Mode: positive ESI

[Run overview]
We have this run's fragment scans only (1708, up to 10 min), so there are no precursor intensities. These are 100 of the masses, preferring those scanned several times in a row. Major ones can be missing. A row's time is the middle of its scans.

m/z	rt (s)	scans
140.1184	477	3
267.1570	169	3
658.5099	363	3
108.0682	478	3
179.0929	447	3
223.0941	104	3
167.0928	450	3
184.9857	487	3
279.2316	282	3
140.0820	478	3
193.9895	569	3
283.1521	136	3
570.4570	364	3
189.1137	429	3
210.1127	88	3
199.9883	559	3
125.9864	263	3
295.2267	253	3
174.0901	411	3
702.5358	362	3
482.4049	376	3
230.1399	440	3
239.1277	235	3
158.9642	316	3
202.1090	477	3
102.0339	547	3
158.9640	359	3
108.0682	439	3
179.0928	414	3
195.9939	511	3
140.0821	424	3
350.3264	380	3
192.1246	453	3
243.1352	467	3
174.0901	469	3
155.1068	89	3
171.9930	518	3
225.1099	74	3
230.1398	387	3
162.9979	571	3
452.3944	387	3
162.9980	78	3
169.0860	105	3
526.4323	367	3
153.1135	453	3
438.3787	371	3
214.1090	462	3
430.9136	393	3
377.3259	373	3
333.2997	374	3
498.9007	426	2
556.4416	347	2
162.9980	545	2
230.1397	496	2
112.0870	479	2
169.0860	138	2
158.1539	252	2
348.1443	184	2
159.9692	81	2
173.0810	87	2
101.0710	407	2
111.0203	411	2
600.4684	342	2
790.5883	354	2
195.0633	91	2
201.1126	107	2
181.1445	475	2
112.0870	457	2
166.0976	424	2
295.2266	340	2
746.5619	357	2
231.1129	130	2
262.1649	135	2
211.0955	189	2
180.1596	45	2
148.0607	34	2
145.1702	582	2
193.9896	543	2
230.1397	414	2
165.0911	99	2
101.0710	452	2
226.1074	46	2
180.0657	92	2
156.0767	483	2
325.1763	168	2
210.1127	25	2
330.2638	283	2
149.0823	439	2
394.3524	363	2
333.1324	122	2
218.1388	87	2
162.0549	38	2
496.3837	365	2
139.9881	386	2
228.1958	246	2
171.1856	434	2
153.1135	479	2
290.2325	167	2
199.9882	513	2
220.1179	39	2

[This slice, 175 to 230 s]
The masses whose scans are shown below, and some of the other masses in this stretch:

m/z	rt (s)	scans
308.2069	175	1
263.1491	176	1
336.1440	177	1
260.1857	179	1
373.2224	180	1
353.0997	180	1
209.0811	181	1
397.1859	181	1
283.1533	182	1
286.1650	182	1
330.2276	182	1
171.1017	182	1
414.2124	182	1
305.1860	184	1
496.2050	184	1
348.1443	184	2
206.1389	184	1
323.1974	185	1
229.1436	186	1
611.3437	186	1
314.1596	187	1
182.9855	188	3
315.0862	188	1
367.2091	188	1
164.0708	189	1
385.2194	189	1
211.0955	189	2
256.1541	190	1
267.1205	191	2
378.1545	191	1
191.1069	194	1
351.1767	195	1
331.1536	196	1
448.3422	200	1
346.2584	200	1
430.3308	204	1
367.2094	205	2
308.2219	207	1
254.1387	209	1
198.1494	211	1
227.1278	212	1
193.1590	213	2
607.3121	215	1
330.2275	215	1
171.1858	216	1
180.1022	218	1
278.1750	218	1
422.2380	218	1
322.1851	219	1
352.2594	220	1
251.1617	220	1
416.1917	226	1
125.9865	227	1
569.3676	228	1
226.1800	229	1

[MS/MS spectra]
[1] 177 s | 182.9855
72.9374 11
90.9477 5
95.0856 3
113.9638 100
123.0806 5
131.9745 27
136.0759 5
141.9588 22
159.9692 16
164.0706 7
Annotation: Likely inorganic or metal-containing ion. (p = 0.80)

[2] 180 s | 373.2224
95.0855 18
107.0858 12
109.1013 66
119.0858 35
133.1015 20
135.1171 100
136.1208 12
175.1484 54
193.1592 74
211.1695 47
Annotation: Ion C19H33O7+, likely [M+H]+ of C19H32O7; structure open. (p = 0.97). Class: Fatty Acyls.
Annotated peaks:
  211.1695 C13H23O2+
  193.1592 C13H21O+
  175.1484 C13H19+
  135.1171 C10H15+
  133.1015 C10H13+
  119.0858 C9H11+
  109.1013 C8H13+
  107.0858 C8H11+
  95.0855 C7H11+
Candidates for C19H32O7 [M+H]+, with the chance of each:
  CC1=CC(=O)CC(C)(C)C1CCC(C)OC1OC(CO)C(O)C(O)C1O (12%)
  other (88%)

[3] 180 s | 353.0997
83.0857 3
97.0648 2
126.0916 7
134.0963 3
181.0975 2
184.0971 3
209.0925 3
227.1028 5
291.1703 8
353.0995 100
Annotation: Tentative composition C18H18NaO6+. This scan alone may not settle the call.

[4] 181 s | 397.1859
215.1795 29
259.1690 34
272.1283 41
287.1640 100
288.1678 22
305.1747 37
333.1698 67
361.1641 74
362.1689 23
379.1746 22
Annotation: Precursor loses H2O to 379.1746, 2 H2O to 361.1641, CH2O2 + H2O to 333.1698.

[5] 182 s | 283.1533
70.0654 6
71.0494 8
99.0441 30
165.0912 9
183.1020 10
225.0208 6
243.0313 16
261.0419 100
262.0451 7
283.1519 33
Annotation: Tentative composition C15H23O5+. This scan alone may not settle the call. Some main peaks are unassigned, so the spectrum may be mixed.

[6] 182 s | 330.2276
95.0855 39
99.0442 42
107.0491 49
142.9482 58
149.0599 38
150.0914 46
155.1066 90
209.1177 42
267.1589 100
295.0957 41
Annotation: Tentative composition C17H32NO5+. (p = 0.63).
Annotated peaks:
  267.1589 C15H23O4+
  155.1066 C9H15O2+
  150.0914 C9H12NO+
  149.0599 C9H9O2+
  107.0491 C7H7O+
  99.0442 C5H7O2+
  95.0855 C7H11+

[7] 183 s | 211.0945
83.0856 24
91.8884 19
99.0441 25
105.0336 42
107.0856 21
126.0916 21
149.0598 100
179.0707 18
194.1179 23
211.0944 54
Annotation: Tentative composition C9H16NaO4+. This scan alone may not settle the call.

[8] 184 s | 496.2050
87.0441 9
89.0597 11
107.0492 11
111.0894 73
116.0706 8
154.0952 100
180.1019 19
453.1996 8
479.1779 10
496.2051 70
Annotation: Ion C24H31N3NaO7+, likely [M+Na]+ of C24H31N3O7; structure open. (p = 0.73).
Annotated peaks:
  496.2051 C24H31N3NaO7+ (precursor)
  479.1779 C24H28N2NaO7+ (NH3 lost)
  453.1996 C23H30N2NaO6+ (HNCO lost)
  180.1019 C10H14NO2+
  154.0952 C5H13N3NaO+
  116.0706 C5H10NO2+
  111.0894 C4H12N2Na+
  107.0492 C7H7O+
  87.0441 C4H7O2+

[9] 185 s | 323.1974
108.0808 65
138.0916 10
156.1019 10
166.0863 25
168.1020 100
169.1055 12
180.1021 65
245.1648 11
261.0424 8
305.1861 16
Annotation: Tentative composition C17H27N2O4+. (p = 0.64).
Annotated peaks:
  305.1861 C17H25N2O3+ (H2O lost)
  245.1648 C15H21N2O+ (C2H6O3 lost)
  180.1021 C10H14NO2+
  168.1020 C9H14NO2+
  166.0863 C9H12NO2+
  156.1019 C8H14NO2+
  138.0916 C8H12NO+
  108.0808 C7H10N+

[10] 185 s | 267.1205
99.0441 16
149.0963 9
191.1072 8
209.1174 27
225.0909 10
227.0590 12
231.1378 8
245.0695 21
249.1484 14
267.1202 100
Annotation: Ion C12H20NaO5+, likely [M+Na]+ of C12H20O5; structure open. (p = 0.81).
Annotated peaks:
  267.1202 C12H20NaO5+ (precursor)
  209.1174 C12H17O3+
  191.1072 C12H15O2+
  149.0963 C10H13O+
  99.0441 C5H7O2+

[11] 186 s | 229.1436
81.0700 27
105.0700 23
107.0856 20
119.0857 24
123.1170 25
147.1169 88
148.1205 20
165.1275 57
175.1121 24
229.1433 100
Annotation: Tentatively the lipid FA 12:2;O2 (C12H20O4, [M+H]+). (p = 0.57).
Annotated peaks:
  229.1433 C12H21O4+ (precursor)
  175.1121 C12H15O+ (3 H2O lost)
  165.1275 C11H17O+ (CH2O2 + H2O lost)
  147.1169 C11H15+
  123.1170 C9H15+
  119.0857 C9H11+
  107.0856 C8H11+
  105.0700 C8H9+
  81.0700 C6H9+

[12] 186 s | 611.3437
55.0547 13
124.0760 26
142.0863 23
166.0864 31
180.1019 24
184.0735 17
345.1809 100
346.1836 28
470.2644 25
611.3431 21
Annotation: Ion C33H47N4O7+, likely [M+H]+ of C33H46N4O7; structure open. (p = 0.84). Class: Tetrapyrroles and derivatives.
Annotated peaks:
  611.3431 C33H47N4O7+ (precursor)
  470.2644 C26H36N3O5+
  345.1809 C19H25N2O4+
  180.1019 C10H14NO2+
  166.0864 C9H12NO2+
  142.0863 C7H12NO2+
  124.0760 C7H10NO+
  55.0547 C4H7+
Candidates for C33H46N4O7 [M+H]+, with the chance of each:
  CCC1C(C=C2NC(Cc3[nH]c(CC4NC(=O)C(C(C)O)=C4C)c(C)c3CCC(=O)O)=C(CCC(=O)O)C2C)NC(=O)C1C (9%)
  CCC1C(CC2=NC(Cc3[nH]c(CC4NC(=O)C(CCO)=C4C)c(C)c3CCC(=O)O)C(CCC(=O)O)=C2C)NC(=O)C1C (in silico) (7%)
  CCC1=C(C)C(Cc2[nH]c(Cc3[nH]c(CC4NC(=O)C(C)C4CCO)c(C)c3CCC(=O)O)c(CCC(=O)O)c2C)NC1=O (in silico) (4%)
  other (80%)

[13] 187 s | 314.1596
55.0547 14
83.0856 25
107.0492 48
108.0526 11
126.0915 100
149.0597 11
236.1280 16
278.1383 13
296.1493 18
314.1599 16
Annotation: Tentative composition C15H24NO6+. This scan alone may not settle the call. (p = 0.82).
Annotated peaks:
  314.1599 C15H24NO6+ (precursor)
  296.1493 C15H22NO5+ (H2O lost)
  278.1383 C15H20NO4+ (2 H2O lost)
  236.1280 C13H18NO3+ (C2H6O3 lost)
  149.0597 C9H9O2+
  126.0915 C7H12NO+
  107.0492 C7H7O+
  83.0856 C6H11+
  55.0547 C4H7+

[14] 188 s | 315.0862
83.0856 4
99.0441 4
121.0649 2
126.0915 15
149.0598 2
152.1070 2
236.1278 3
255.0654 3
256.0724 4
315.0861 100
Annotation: Tentative composition C17H15O6+. This scan alone may not settle the call.

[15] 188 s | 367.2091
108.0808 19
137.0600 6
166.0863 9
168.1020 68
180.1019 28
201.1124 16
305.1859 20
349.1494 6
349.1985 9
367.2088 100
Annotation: Tentative composition C18H32NaO6+. This scan alone may not settle the call. Some main peaks are unassigned, so the spectrum may be mixed.

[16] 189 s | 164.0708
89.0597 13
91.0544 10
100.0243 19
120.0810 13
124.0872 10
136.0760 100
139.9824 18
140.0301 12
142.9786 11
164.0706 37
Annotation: Tentative composition C9H10NO2+. (p = 0.53).
Annotated peaks:
  164.0706 C9H10NO2+ (precursor)
  136.0760 C8H10NO+ (CO lost)
  120.0810 C8H10N+ (CO2 lost)
  91.0544 C7H7+ (C2H3NO2 lost)

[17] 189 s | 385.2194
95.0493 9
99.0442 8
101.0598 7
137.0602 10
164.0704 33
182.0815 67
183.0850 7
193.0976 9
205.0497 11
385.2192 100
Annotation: Tentative composition C18H34NaO7+. This ion alone may not settle the call.

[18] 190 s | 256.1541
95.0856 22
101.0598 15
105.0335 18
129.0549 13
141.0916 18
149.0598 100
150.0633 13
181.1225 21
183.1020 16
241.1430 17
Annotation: Ion formula C13H22NO4+; adduct and structure open. (p = 0.99). Class: Benzene and substituted derivatives.
Annotated peaks:
  183.1020 C10H15O3+ (C3H7NO lost)
  181.1225 C11H17O2+ (C2H5NO2 lost)
  141.0916 C8H13O2+
  129.0549 C6H9O3+
  105.0335 C7H5O+
  101.0598 C5H9O2+
  95.0856 C7H11+

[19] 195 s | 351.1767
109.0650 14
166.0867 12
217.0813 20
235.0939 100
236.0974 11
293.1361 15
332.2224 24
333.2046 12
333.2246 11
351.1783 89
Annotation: Ion C17H28NaO6+, likely [M+Na]+ of C17H28O6; structure open. This scan alone may not settle the call. (p = 0.78).
Annotated peaks:
  351.1783 C17H28NaO6+ (precursor)
  293.1361 C14H22NaO5+ (C3H6O lost)
  235.0939 C11H16NaO4+
  109.0650 C7H9O+

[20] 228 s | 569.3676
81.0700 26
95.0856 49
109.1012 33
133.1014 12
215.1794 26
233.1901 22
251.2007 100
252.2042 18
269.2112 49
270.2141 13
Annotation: Ion C31H53O9+, likely [M+H]+ of C31H52O9; structure open. (p = 0.76).
Annotated peaks:
  269.2112 C16H29O3+
  251.2007 C16H27O2+
  233.1901 C16H25O+
  215.1794 C16H23+
  133.1014 C10H13+
  109.1012 C8H13+
  95.0856 C7H11+
  81.0700 C6H9+

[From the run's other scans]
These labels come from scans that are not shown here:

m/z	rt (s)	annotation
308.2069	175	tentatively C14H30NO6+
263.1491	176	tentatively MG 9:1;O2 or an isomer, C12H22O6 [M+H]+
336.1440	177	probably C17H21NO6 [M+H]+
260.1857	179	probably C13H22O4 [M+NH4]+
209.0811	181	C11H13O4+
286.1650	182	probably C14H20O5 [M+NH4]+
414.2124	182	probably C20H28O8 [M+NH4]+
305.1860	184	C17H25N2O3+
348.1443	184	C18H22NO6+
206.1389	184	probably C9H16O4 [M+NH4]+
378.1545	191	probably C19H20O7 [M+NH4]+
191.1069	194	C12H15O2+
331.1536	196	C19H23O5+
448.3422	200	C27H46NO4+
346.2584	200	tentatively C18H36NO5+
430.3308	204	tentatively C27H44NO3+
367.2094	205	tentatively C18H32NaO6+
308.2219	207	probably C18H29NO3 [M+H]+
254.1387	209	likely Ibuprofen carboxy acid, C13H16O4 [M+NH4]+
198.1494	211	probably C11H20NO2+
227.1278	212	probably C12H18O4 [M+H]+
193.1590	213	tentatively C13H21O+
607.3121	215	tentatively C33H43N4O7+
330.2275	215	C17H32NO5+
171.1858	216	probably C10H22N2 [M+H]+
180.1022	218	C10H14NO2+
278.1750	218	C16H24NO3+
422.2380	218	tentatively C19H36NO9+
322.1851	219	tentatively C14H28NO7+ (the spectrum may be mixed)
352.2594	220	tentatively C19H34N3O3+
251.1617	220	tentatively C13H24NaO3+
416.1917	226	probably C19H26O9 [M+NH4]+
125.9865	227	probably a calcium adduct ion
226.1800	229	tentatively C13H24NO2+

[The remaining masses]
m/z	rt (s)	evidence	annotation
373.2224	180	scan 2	probably C19H32O7 [M+H]+
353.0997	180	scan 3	tentatively C18H18NaO6+
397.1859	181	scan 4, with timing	probably [M+H]+ of the molecule that gives 414.2124 (C20H28O8)
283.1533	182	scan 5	tentatively C15H23O5+ (the spectrum may be mixed)
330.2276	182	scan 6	tentatively C17H32NO5+
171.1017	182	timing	probably [M+H-H2O]+ of the molecule that gives 206.1389 (C9H16O4)
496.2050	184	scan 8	probably C24H31N3O7 [M+Na]+
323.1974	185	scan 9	tentatively C17H27N2O4+
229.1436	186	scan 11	tentatively FA 12:2;O2, C12H20O4 [M+H]+
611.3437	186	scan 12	probably C33H46N4O7 [M+H]+
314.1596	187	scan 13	tentatively C15H24NO6+
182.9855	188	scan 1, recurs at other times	probably an inorganic or metal-containing ion (perhaps background, or a peak's tail)
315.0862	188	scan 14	tentatively C17H15O6+
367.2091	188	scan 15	tentatively C18H32NaO6+ (the spectrum may be mixed)
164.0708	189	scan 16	tentatively C9H10NO2+
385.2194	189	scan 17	tentatively C18H34NaO7+
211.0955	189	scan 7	tentatively C9H16NaO4+
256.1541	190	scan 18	C13H22NO4+
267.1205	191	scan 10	probably C12H20O5 [M+Na]+
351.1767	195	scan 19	probably C17H28O6 [M+Na]+
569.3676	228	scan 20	probably C31H52O9 [M+H]+

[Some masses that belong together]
- At 182 s, 2 masses probably come from one molecule, C20H28O8: 414.2124 [M+NH4]+ and 397.1859 [M+H]+.
- At 184 s, 2 masses probably come from one molecule, C9H16O4: 206.1389 [M+NH4]+ and 171.1017 [M+H-H2O]+.